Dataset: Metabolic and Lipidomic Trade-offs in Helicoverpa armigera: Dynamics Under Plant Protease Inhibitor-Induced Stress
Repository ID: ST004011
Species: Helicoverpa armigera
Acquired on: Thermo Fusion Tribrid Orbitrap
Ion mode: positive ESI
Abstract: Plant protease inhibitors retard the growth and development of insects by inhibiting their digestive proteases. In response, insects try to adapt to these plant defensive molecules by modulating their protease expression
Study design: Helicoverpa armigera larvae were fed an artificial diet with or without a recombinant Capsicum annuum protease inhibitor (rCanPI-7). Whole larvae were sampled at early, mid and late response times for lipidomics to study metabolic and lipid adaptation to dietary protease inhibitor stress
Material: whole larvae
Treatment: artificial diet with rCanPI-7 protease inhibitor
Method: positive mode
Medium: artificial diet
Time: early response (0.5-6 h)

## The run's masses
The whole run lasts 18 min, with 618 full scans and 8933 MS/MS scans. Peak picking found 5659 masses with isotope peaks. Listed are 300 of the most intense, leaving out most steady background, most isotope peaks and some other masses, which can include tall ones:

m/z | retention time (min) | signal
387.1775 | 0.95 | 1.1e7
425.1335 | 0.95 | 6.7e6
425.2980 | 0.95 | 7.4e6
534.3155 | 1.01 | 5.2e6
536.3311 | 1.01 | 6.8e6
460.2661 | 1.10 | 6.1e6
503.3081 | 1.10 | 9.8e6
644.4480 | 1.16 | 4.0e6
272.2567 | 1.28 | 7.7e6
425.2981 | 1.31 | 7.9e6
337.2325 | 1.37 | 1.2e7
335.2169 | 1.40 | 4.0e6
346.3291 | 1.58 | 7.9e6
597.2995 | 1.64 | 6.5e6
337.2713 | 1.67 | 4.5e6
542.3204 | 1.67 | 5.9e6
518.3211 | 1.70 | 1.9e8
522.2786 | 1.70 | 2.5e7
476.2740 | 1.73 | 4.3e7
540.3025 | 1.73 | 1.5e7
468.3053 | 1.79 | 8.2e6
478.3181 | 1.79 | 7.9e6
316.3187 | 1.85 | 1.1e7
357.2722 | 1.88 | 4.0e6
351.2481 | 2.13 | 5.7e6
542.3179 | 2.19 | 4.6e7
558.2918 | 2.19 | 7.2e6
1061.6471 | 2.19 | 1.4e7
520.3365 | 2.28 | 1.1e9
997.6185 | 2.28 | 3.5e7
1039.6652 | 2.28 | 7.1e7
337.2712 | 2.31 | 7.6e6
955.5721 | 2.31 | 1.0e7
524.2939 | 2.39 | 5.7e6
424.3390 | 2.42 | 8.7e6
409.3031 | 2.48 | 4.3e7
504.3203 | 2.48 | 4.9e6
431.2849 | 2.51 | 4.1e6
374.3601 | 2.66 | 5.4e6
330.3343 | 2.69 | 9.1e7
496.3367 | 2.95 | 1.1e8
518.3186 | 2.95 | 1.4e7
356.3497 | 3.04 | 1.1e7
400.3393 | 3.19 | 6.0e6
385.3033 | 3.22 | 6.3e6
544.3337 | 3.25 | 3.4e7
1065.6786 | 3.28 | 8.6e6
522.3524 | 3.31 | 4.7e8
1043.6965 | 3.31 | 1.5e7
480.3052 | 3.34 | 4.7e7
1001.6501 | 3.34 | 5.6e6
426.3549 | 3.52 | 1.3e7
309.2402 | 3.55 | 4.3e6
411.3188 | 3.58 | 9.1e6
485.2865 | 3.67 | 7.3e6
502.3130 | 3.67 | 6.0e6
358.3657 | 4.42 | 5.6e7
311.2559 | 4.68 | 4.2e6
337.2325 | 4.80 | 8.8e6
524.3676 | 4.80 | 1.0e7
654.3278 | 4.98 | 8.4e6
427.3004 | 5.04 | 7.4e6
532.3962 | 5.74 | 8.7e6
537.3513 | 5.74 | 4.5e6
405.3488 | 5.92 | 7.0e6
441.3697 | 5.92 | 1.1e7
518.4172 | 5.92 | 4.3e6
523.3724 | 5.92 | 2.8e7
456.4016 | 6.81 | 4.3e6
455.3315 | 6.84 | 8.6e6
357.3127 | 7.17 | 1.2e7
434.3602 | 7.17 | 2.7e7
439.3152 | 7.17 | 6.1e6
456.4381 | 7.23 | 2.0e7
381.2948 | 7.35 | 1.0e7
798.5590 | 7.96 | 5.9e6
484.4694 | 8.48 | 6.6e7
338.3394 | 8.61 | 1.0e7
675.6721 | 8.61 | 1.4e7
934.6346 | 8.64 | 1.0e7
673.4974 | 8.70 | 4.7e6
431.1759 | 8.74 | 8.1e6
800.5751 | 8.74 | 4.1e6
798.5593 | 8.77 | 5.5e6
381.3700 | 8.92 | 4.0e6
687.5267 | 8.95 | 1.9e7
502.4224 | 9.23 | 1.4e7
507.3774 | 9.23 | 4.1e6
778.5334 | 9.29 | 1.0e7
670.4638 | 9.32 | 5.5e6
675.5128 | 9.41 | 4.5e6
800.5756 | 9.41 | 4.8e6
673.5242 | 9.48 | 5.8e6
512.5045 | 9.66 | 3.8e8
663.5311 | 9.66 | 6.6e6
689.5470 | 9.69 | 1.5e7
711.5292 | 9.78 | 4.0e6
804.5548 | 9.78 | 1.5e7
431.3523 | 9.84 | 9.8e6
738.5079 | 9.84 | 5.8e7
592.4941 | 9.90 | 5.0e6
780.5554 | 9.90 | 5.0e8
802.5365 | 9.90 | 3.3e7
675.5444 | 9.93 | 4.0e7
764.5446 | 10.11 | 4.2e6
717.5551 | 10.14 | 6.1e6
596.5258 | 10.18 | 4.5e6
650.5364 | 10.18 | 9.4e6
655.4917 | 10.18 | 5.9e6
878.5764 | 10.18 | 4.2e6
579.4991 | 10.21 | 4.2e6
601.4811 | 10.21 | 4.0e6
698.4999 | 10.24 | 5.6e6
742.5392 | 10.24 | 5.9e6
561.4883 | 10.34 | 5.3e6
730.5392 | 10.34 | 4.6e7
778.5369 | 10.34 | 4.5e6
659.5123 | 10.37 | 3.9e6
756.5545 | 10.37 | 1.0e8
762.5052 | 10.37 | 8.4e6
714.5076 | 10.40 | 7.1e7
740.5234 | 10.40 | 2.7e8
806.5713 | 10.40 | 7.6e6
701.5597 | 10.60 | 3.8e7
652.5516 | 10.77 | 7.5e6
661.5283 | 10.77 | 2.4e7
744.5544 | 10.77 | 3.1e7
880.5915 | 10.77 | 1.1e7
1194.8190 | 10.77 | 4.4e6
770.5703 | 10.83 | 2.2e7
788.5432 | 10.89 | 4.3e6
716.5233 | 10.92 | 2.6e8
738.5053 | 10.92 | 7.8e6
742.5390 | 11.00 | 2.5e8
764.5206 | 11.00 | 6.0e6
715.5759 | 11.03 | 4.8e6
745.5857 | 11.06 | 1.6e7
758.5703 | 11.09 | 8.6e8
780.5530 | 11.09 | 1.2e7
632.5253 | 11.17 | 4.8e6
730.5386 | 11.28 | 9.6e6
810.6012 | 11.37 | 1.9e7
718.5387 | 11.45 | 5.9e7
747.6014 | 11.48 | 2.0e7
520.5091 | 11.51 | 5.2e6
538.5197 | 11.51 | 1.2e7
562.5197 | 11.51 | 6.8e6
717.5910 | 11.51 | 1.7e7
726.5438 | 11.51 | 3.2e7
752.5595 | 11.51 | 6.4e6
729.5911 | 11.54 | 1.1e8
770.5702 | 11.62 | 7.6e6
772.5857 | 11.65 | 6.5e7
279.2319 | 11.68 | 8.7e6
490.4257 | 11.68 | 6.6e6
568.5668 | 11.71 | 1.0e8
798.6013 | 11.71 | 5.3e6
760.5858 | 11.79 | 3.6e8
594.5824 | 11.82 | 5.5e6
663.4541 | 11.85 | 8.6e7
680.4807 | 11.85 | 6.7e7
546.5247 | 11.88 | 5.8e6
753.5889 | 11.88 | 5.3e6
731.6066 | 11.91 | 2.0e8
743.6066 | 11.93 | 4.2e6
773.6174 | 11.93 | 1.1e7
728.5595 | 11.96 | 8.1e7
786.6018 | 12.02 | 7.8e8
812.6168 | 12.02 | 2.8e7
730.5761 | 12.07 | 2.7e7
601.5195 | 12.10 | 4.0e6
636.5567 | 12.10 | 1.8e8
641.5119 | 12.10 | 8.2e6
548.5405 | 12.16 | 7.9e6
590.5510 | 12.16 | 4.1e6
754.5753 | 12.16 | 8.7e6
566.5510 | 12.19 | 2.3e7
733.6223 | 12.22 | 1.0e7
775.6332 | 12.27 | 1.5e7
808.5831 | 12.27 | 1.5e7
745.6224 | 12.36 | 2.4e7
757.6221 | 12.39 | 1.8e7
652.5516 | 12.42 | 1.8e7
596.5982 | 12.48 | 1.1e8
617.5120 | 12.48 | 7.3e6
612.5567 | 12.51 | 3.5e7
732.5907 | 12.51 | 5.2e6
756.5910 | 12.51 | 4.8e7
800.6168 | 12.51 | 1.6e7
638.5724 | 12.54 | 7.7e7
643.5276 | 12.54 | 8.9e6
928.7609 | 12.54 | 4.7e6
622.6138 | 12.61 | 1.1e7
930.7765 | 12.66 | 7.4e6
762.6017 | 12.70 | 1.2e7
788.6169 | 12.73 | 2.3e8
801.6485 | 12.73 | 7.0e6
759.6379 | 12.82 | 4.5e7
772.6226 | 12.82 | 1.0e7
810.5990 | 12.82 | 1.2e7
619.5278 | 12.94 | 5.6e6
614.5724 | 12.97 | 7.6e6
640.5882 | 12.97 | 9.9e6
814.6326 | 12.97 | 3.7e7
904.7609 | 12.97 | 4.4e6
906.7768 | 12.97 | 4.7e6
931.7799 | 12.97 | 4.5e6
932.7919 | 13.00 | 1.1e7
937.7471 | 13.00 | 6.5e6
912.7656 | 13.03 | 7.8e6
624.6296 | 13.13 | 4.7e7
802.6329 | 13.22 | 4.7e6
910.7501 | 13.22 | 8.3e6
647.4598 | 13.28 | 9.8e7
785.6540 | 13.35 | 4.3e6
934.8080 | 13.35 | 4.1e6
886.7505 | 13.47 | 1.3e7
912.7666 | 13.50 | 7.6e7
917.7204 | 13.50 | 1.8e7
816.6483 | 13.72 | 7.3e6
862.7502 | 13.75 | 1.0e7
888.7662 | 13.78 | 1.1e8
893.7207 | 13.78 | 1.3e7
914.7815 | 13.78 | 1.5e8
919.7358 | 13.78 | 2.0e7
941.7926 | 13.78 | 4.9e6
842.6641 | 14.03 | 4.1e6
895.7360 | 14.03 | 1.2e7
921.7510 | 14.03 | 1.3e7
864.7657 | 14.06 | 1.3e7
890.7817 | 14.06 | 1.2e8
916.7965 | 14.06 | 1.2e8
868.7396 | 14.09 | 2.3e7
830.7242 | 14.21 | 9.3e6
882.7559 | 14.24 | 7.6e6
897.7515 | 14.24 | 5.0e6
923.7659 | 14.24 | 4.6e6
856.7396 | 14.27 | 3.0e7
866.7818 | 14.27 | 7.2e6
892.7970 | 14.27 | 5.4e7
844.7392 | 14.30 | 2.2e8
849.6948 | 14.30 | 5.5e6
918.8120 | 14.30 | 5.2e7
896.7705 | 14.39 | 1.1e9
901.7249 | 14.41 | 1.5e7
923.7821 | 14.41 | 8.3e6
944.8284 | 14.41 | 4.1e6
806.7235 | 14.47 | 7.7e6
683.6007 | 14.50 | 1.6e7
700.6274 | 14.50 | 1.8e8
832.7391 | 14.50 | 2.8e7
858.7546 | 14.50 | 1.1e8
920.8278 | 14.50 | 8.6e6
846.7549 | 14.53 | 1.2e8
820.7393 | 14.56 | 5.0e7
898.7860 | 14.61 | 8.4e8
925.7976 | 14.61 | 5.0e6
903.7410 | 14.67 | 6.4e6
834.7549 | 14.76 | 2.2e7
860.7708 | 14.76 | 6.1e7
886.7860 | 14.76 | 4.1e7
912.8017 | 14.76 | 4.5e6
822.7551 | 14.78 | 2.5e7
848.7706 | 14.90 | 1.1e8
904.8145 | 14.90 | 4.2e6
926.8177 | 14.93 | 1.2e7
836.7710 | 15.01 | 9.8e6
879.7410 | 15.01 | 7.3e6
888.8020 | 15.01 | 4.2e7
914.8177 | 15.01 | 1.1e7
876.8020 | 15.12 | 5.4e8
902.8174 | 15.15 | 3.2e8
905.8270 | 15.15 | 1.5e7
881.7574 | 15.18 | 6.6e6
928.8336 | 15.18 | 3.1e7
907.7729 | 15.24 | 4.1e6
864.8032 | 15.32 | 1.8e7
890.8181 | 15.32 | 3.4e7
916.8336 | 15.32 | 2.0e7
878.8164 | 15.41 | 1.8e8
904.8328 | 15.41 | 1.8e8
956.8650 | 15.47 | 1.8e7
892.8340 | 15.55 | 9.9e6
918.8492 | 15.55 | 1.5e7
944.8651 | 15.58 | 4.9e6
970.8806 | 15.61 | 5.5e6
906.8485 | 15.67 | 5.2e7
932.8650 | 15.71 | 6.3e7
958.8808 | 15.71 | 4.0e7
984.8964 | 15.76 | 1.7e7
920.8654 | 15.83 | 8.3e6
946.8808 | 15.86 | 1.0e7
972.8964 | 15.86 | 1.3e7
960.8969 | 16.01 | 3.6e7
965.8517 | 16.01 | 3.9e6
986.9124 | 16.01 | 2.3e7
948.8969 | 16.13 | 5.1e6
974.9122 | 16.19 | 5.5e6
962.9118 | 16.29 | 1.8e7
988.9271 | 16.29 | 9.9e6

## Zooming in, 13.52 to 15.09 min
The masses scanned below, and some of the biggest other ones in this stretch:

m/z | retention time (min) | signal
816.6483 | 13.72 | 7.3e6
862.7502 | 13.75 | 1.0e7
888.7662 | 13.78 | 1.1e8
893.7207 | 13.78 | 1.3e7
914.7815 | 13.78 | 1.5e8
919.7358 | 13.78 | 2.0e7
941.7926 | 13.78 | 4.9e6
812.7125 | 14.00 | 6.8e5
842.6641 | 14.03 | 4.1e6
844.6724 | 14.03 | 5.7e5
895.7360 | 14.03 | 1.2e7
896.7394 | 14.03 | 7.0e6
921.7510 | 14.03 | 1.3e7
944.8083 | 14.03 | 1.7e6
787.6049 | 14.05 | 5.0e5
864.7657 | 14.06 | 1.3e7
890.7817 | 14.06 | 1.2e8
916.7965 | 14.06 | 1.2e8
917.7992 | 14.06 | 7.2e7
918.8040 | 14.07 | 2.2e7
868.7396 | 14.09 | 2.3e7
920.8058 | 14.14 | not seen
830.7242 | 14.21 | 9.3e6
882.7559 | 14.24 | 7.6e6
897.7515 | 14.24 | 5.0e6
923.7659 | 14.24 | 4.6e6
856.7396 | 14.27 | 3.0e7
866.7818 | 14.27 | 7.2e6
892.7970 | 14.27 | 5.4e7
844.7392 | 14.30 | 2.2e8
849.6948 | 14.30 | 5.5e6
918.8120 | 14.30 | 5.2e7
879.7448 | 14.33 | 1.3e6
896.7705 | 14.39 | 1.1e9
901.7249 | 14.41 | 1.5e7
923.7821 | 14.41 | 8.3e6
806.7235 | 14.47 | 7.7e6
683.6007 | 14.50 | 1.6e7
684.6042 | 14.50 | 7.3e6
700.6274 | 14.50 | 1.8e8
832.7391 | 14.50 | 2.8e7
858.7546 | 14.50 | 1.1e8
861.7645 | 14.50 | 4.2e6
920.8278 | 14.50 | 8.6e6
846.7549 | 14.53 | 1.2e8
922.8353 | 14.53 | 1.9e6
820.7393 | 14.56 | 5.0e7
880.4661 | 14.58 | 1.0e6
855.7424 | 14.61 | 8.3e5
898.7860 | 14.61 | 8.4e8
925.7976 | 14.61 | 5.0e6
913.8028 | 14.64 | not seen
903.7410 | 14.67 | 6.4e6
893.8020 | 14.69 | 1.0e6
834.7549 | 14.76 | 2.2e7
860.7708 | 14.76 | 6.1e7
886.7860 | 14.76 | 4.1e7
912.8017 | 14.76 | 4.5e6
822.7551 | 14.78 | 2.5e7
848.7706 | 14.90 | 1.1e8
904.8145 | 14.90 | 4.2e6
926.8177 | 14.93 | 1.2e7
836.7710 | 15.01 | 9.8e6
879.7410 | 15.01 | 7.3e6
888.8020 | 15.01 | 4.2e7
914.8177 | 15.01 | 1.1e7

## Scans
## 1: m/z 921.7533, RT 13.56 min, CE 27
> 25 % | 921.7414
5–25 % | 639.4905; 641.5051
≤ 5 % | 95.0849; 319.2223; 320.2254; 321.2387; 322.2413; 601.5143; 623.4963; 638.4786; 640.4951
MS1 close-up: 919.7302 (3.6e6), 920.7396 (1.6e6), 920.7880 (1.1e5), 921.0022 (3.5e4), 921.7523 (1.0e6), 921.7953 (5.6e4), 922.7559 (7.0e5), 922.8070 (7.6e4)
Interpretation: Tentative composition C57H102NaO7+.
Assigned peaks: 921.7414 C57H102NaO7+ (precursor) | 95.0849 C7H11+

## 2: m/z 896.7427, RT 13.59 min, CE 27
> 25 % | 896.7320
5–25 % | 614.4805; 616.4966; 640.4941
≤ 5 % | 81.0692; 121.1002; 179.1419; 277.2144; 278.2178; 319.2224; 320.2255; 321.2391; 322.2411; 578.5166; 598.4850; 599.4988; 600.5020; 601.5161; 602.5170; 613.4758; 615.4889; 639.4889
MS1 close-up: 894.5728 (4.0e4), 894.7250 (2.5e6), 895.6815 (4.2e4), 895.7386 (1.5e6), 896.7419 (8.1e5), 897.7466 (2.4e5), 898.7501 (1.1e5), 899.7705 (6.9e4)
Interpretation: Tentative composition C55H100NaO7+. Estimated probability 0.90. Likely class: Glycerolipids. What was isolated is the M+1 isotope of that ion.

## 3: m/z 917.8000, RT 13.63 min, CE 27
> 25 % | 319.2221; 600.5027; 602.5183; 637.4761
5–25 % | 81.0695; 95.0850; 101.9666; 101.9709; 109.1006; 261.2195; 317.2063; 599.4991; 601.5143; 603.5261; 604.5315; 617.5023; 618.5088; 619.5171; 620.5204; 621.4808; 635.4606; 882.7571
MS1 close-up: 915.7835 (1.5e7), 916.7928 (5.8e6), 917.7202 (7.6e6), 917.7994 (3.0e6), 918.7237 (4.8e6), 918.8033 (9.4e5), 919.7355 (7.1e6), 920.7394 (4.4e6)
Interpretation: Composition C57H106NO7+; not identified further. What was isolated is the M+1 isotope of that ion. The spectrum may be mixed.

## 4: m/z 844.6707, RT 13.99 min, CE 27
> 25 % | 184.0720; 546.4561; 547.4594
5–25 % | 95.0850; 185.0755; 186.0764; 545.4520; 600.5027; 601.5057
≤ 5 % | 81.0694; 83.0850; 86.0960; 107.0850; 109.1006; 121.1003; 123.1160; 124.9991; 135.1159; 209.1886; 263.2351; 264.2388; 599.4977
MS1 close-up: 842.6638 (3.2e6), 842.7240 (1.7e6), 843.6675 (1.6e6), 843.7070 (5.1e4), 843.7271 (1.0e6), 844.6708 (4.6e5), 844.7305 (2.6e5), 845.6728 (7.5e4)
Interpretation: Likely the lipid PC 40:2 (C48H92NO8P, [M+H]+). What was isolated is the M+2 isotope of that ion. Estimated probability 0.82.

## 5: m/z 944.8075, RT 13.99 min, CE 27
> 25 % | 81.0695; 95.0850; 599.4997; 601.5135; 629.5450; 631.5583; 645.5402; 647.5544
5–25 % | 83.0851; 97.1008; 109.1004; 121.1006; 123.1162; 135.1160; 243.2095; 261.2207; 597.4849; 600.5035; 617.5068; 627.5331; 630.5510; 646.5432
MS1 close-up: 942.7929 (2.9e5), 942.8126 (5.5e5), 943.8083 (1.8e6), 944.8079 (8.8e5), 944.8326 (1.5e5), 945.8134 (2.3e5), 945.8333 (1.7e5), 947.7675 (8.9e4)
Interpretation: Tentative composition C59H108NO7+.

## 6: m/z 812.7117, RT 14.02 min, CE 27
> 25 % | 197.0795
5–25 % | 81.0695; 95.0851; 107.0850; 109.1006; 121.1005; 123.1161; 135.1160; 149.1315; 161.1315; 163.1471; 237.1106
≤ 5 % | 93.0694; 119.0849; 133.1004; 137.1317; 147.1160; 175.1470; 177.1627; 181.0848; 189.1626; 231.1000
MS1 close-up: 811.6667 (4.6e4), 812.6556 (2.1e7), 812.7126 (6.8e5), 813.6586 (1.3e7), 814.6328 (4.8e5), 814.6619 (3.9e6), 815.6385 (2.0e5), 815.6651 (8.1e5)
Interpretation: Tentative composition C52H94NO5+. This ion alone may not settle the call. Estimated probability 0.83. The spectrum may be mixed.
Assigned peaks: 237.1106 C13H17O4+ | 231.1000 C14H15O3+ | 197.0795 C10H13O4+ | 189.1626 C14H21+ | 181.0848 C10H13O3+ | 177.1627 C13H21+ | 175.1470 C13H19+ | 163.1471 C12H19+ | 161.1315 C12H17+ | 149.1315 C11H17+ | 147.1160 C11H15+ | 135.1160 C10H15+ | 123.1161 C9H15+ | 121.1005 C9H13+ | 109.1006 C8H13+ | 107.0850 C8H11+ | 95.0851 C7H11+ | 93.0694 C7H9+ | 81.0695 C6H9+

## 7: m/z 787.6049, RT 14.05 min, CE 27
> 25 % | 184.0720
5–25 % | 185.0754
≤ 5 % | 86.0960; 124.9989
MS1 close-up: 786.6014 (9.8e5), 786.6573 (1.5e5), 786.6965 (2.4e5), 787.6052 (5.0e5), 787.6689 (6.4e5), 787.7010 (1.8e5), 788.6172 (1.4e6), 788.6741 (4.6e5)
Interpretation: Composition C44H85NO8P+; not identified further. Estimated probability 0.93. Likely class: Glycerophospholipids. What was isolated is the M+1 isotope of that ion. The spectrum may be mixed.

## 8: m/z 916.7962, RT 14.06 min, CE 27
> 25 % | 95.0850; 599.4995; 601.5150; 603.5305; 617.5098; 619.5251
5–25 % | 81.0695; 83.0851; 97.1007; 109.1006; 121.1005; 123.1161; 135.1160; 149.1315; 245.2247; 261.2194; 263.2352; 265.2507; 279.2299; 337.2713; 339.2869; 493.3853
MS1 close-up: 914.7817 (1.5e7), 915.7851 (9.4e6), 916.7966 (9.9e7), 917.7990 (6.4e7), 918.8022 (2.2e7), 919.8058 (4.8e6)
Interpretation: Tentative composition C57H106NO7+.
Assigned peaks: 619.5251 C39H71O5+ | 617.5098 C39H69O5+ | 603.5305 C39H71O4+ | 601.5150 C39H69O4+ | 599.4995 C39H67O4+ | 493.3853 C30H53O5+ | 339.2869 C21H39O3+ | 337.2713 C21H37O3+ | 279.2299 C18H31O2+ | 265.2507 C18H33O+ | 263.2352 C18H31O+ | 261.2194 C18H29O+ | 245.2247 C18H29+ | 149.1315 C11H17+ | 135.1160 C10H15+ | 123.1161 C9H15+ | 121.1005 C9H13+ | 109.1006 C8H13+ | 97.1007 C7H13+ | 95.0850 C7H11+ | 83.0851 C6H11+ | 81.0695 C6H9+

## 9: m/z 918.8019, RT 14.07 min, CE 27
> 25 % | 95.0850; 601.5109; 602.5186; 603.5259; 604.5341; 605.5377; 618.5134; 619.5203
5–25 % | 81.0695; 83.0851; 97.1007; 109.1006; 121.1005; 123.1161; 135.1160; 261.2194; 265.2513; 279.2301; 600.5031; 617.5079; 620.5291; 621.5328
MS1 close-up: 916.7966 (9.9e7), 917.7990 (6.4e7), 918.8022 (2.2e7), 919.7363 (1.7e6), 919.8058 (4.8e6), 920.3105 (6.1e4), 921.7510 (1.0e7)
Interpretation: Composition C57H106NO7+; not identified further. What was isolated is the M+2 isotope of that ion. Estimated probability 0.90.

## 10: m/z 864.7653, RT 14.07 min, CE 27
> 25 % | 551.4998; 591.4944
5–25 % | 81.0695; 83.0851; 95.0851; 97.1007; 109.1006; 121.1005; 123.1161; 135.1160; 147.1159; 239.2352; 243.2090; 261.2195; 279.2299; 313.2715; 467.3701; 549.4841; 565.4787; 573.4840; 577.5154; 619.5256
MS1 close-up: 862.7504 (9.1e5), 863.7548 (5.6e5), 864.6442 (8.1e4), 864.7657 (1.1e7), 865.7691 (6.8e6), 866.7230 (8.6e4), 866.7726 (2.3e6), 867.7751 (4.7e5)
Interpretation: Tentative composition C53H102NO7+.
Assigned peaks: 619.5256 C39H71O5+ | 591.4944 C37H67O5+ | 577.5154 C37H69O4+ | 565.4787 C35H65O5+ | 551.4998 C35H67O4+ | 549.4841 C35H65O4+ | 467.3701 C28H51O5+ | 313.2715 C19H37O3+ | 279.2299 C18H31O2+ | 261.2195 C18H29O+ | 243.2090 C18H27+ | 239.2352 C16H31O+ | 147.1159 C11H15+ | 135.1160 C10H15+ | 123.1161 C9H15+ | 121.1005 C9H13+ | 109.1006 C8H13+ | 97.1007 C7H13+ | 95.0851 C7H11+ | 83.0851 C6H11+ | 81.0695 C6H9+

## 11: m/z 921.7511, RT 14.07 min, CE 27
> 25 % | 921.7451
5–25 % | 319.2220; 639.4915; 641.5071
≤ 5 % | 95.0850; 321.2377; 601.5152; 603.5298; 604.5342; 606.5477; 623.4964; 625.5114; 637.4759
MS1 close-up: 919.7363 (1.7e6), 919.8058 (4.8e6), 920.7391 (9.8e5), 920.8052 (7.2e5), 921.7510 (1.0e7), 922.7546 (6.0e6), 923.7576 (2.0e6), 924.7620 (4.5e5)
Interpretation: Tentative composition C57H102NaO7+.
Assigned peaks: 921.7451 C57H102NaO7+ (precursor) | 637.4759 C39H66NaO5+ | 321.2377 C18H34NaO3+ | 319.2220 C18H32NaO3+ | 95.0850 C7H11+

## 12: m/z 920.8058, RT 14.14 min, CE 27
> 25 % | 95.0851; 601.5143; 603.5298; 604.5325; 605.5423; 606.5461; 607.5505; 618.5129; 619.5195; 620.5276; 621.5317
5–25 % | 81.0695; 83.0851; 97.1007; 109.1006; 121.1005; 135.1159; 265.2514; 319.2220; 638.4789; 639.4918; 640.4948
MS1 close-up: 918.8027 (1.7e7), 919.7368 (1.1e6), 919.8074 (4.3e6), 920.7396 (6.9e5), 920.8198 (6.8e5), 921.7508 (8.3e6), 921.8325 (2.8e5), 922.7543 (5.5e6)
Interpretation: Fragments with one fitting formula: 135.1159 C10H15+, 121.1005 C9H13+, 109.1006 C8H13+, 97.1007 C7H13+, 95.0851 C7H11+, 83.0851 C6H11+, 81.0695 C6H9+.

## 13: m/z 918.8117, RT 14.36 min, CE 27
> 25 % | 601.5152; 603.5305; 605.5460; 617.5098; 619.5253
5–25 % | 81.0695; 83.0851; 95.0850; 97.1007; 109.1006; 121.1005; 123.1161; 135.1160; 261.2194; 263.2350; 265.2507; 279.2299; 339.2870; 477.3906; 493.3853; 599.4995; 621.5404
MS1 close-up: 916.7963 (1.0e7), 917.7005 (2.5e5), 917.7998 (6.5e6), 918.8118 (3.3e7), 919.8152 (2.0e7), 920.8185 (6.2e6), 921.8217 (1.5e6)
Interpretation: Tentative composition C57H108NO7+. This spectrum alone may not be enough to confirm it. Estimated probability 0.73.
Assigned peaks: 621.5404 C39H73O5+ | 619.5253 C39H71O5+ | 617.5098 C39H69O5+ | 605.5460 C39H73O4+ | 603.5305 C39H71O4+ | 601.5152 C39H69O4+ | 493.3853 C30H53O5+ | 477.3906 C30H53O4+ | 339.2870 C21H39O3+ | 279.2299 C18H31O2+ | 265.2507 C18H33O+ | 263.2350 C18H31O+ | 261.2194 C18H29O+ | 135.1160 C10H15+ | 123.1161 C9H15+ | 121.1005 C9H13+ | 109.1006 C8H13+ | 97.1007 C7H13+ | 95.0850 C7H11+ | 83.0851 C6H11+ | 81.0695 C6H9+

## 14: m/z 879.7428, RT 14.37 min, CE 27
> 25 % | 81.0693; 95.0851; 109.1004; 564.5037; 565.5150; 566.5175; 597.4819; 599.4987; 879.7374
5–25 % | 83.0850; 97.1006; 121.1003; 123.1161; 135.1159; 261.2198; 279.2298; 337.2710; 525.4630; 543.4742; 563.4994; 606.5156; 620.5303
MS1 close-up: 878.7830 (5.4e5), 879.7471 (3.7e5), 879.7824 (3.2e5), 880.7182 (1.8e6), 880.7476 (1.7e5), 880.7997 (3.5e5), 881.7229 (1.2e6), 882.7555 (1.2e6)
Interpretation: Tentative composition C57H99O6+.
Assigned peaks: 879.7374 C57H99O6+ (precursor) | 599.4987 C39H67O4+ | 597.4819 C39H65O4+ | 565.5150 C36H69O4+ | 563.4994 C36H67O4+ | 543.4742 C36H63O3+ | 525.4630 C36H61O2+ | 337.2710 C21H37O3+ | 279.2298 C18H31O2+ | 261.2198 C18H29O+ | 135.1159 C10H15+ | 123.1161 C9H15+ | 121.1003 C9H13+ | 109.1004 C8H13+ | 97.1006 C7H13+ | 95.0851 C7H11+ | 83.0850 C6H11+ | 81.0693 C6H9+

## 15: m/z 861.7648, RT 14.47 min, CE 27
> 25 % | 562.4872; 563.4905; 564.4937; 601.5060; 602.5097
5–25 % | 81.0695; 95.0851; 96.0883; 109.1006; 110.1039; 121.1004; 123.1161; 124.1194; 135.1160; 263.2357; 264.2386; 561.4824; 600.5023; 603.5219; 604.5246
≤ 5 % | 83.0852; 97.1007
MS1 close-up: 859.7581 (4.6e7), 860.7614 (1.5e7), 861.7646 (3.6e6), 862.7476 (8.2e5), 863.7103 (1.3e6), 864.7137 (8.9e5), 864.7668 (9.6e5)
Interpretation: Tentative composition C53H101N2O6+. This ion alone may not settle the call. Estimated probability 0.87.
Assigned peaks: 604.5246 C38H70NO4+ | 602.5097 C38H68NO4+ | 564.4937 C35H66NO4+ | 263.2357 C18H31O+ | 135.1160 C10H15+ | 123.1161 C9H15+ | 121.1004 C9H13+ | 109.1006 C8H13+ | 97.1007 C7H13+ | 95.0851 C7H11+ | 83.0852 C6H11+ | 81.0695 C6H9+

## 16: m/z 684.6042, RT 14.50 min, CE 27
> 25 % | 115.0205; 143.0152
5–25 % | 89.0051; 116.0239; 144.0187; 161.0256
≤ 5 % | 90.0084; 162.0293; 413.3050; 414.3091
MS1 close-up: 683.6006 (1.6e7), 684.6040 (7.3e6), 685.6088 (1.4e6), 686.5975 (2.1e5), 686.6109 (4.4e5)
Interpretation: Likely formula C42H82O4S ([M+H]+, ion C42H83O4S+). What was isolated is the M+1 isotope of that ion. Estimated probability 0.71.

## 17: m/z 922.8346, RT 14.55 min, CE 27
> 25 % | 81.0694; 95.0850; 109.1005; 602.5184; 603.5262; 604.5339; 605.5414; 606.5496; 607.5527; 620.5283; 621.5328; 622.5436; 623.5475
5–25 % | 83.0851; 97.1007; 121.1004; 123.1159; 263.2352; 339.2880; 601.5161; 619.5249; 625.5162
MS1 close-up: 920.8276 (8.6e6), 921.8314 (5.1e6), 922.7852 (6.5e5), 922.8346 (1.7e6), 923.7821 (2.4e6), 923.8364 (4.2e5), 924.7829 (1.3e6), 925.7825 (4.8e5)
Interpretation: Composition C57H110NO7+; not identified further. Estimated probability 0.97. Likely class: Glycerolipids. What was isolated is the M+2 isotope of that ion.

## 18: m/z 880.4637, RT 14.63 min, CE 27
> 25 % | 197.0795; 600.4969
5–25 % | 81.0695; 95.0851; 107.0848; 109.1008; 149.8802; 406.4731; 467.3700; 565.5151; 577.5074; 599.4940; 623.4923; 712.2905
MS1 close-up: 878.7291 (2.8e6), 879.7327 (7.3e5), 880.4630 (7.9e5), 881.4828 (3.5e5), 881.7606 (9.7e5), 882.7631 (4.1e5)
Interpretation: Fragments with one fitting formula: 109.1008 C8H13+, 107.0848 C8H11+, 95.0851 C7H11+, 81.0695 C6H9+.

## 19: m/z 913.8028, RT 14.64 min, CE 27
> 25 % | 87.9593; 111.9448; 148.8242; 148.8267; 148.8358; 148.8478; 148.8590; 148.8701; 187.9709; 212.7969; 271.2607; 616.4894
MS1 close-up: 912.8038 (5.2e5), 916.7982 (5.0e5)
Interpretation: Tentative composition C58H106NO6+. What was isolated is the M+1 isotope of that ion.

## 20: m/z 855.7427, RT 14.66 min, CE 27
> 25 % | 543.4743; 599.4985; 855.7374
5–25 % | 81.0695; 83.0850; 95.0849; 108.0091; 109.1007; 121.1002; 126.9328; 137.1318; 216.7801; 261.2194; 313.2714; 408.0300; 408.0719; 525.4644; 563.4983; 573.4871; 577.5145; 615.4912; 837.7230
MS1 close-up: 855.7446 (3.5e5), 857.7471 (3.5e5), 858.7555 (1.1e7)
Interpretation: Likely formula C55H98O6 ([M+H]+, ion C55H99O6+). Estimated probability 0.89. Likely class: Glycerolipids.
Assigned peaks: 855.7374 C55H99O6+ (precursor) | 837.7230 C55H97O5+ (H2O lost) | 615.4912 C39H67O5+ | 599.4985 C39H67O4+ | 577.5145 C37H69O4+ | 573.4871 C37H65O4+ | 563.4983 C36H67O4+ | 543.4743 C36H63O3+ | 525.4644 C36H61O2+ | 313.2714 C19H37O3+ | 261.2194 C18H29O+ | 137.1318 C10H17+ | 121.1002 C9H13+ | 109.1007 C8H13+ | 95.0849 C7H11+ | 83.0850 C6H11+ | 81.0695 C6H9+

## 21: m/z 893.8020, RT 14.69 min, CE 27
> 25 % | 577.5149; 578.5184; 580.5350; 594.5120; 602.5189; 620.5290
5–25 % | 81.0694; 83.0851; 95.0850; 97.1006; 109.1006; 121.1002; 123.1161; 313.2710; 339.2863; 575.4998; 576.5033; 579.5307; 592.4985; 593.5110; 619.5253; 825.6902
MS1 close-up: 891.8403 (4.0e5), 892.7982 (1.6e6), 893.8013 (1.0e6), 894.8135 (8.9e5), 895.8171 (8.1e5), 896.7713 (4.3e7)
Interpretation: Composition C55H106NO7+; not identified further. Estimated probability 0.95. Likely class: Glycerolipids. What was isolated is the M+1 isotope of that ion.

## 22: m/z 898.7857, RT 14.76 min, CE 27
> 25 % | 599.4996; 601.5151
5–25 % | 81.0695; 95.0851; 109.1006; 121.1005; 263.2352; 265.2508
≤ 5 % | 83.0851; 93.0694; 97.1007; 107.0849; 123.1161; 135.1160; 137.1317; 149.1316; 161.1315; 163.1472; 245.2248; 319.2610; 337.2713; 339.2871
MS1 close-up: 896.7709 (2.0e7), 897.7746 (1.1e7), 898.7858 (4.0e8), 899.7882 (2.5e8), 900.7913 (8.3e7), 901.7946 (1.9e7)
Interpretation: triacylglycerol; TG 54:5; C57H100O6; [M+NH4]+. Sum composition; the individual chains are not resolved.
Assigned peaks: 601.5151 C39H69O4+ | 599.4996 C39H67O4+ | 265.2508 C18H33O+ | 263.2352 C18H31O+ | 135.1160 C10H15+ | 121.1005 C9H13+ | 109.1006 C8H13+ | 95.0851 C7H11+ | 81.0695 C6H9+

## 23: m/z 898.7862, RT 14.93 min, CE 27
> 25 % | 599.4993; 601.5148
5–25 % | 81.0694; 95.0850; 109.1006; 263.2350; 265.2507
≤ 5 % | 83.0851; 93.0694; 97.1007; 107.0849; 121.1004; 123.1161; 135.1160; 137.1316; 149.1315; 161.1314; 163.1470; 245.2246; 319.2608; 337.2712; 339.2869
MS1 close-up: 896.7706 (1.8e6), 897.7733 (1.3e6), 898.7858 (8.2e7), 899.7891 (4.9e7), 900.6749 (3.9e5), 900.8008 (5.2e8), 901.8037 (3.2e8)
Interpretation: triacylglycerol; TG 54:5; C57H100O6; [M+NH4]+.
Assigned peaks: 601.5148 C39H69O4+ | 599.4993 C39H67O4+ | 265.2507 C18H33O+ | 263.2350 C18H31O+ | 135.1160 C10H15+ | 123.1161 C9H15+ | 121.1004 C9H13+ | 109.1006 C8H13+ | 95.0850 C7H11+ | 81.0694 C6H9+

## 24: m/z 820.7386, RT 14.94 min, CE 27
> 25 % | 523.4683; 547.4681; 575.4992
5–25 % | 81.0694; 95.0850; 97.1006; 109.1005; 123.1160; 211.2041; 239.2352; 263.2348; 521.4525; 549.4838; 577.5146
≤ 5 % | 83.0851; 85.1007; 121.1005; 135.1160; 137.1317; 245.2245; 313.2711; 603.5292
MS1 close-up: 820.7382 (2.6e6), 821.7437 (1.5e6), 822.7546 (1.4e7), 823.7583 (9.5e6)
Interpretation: [M+NH4]+ of TG 48:2, C51H94O6 (rule-based lipid annotation). Sum composition; the individual chains are not resolved.
Assigned peaks: 603.5292 C39H71O4+ | 577.5146 C37H69O4+ | 575.4992 C37H67O4+ | 549.4838 C35H65O4+ | 547.4681 C35H63O4+ | 523.4683 C33H63O4+ | 521.4525 C33H61O4+ | 263.2348 C18H31O+ | 239.2352 C16H31O+ | 211.2041 C14H27O+ | 137.1317 C10H17+ | 123.1160 C9H15+ | 109.1005 C8H13+ | 97.1006 C7H13+ | 95.0850 C7H11+ | 83.0851 C6H11+ | 81.0694 C6H9+

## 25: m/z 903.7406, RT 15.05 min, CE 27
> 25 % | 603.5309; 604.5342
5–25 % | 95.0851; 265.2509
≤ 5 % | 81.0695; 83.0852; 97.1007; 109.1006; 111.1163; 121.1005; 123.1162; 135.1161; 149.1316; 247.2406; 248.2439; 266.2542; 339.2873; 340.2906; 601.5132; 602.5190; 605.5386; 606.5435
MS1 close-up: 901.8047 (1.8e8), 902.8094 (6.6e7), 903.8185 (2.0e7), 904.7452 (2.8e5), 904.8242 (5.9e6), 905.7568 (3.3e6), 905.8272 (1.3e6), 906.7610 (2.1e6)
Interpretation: This mass peaks at the same time as that of scan 22, and together they fit one molecule, C57H100O6, as [M+NH4]+ there and [M+Na]+ here. So this ion is probably C57H100NaO6+.
Assigned peaks: 135.1161 C10H15+ | 95.0851 C7H11+

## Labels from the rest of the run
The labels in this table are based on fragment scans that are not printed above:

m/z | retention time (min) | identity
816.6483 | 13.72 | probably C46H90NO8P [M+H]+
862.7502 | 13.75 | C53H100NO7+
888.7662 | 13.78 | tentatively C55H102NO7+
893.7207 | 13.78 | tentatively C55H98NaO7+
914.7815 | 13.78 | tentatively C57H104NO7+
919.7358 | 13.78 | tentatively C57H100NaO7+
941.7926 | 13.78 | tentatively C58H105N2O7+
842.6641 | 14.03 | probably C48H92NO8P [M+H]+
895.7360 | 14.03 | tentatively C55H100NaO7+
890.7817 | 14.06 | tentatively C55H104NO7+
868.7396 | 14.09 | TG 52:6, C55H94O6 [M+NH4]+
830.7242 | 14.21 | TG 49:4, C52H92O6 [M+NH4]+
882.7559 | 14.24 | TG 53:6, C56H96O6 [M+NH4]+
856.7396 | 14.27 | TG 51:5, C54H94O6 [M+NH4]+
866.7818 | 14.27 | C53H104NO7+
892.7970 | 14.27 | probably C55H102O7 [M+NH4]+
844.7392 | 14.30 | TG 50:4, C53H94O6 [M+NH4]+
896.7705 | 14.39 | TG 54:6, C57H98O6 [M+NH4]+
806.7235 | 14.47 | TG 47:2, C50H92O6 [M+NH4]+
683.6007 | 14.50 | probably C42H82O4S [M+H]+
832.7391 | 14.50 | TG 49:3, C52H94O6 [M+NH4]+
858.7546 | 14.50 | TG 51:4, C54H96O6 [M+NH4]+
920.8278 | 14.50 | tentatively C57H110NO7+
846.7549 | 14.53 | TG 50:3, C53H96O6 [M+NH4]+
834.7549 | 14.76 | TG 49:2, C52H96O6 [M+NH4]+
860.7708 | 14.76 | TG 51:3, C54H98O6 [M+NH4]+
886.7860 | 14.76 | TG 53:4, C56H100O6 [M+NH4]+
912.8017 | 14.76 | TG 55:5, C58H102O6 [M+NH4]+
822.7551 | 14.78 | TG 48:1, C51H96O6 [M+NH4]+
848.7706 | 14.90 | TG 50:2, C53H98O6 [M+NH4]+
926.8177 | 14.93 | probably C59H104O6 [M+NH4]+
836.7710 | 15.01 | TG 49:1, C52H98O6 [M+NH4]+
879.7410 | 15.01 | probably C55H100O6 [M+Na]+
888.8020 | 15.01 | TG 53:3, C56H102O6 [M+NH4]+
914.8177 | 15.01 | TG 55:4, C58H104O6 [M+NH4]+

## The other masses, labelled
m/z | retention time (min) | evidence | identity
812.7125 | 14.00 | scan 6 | tentatively C52H94NO5+ (the spectrum may be mixed)
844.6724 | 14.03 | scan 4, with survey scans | probably an isotope peak of 842.6641
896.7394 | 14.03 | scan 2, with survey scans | probably an isotope peak of 895.7360
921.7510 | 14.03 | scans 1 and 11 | tentatively C57H102NaO7+
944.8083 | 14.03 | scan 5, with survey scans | probably an isotope peak of 942.8141
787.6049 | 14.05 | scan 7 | perhaps an isotope peak of C44H85NO8P+
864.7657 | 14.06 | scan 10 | tentatively C53H102NO7+
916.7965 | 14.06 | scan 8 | tentatively C57H106NO7+
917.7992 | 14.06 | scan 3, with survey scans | probably an isotope peak of 916.7965
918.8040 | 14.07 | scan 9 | perhaps an isotope peak of C57H106NO7+
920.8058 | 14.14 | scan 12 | unlabelled
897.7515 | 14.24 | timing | probably [M+Na]+ of the molecule that gives 892.7970 (C55H102O7)
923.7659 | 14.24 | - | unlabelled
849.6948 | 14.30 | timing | probably [M+Na]+ of the molecule that gives 844.7392 (TG 50:4)
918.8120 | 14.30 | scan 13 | tentatively C57H108NO7+
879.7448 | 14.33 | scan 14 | tentatively C57H99O6+
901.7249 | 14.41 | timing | probably [M+Na]+ of the molecule that gives 896.7705 (TG 54:6)
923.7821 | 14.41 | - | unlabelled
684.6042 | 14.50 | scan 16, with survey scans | probably an isotope peak of 683.6007
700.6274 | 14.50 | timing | probably [M+NH4]+ of the molecule that gives 683.6007 (C42H82O4S)
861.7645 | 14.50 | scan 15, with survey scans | probably an isotope peak of 858.7546, and not the ion that its scan alone suggests
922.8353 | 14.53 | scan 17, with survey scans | probably an isotope peak of 920.8278
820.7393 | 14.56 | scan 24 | TG 48:2, C51H94O6 [M+NH4]+
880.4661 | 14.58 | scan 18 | unlabelled
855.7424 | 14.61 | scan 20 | probably C55H98O6 [M+H]+
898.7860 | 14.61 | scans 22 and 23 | TG 54:5, C57H100O6 [M+NH4]+
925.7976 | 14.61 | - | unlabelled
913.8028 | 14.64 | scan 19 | perhaps an isotope peak of C58H106NO6+ (not in the survey scan, so doubtful)
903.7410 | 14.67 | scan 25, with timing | probably [M+Na]+ of the molecule that gives 898.7860 (TG 54:5)
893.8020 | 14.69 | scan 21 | perhaps an isotope peak of C55H106NO7+
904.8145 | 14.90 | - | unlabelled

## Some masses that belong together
- At 14.27 min, 2 masses probably come from one molecule, C55H102O7: 892.7970 [M+NH4]+ and 897.7515 [M+Na]+.
- At 14.30 min, 2 masses probably come from one molecule, TG 50:4 (C53H94O6): 844.7392 [M+NH4]+ and 849.6948 [M+Na]+.
- At 14.39 min, 2 masses probably come from one molecule, TG 54:6 (C57H98O6): 896.7705 [M+NH4]+ and 901.7249 [M+Na]+.
- At 14.50 min, 2 masses probably come from one molecule, C42H82O4S: 683.6007 [M+H]+ and 700.6274 [M+NH4]+.
- At 14.61 min, 2 masses probably come from one molecule, TG 54:5 (C57H100O6): 898.7860 [M+NH4]+ and 903.7410 [M+Na]+.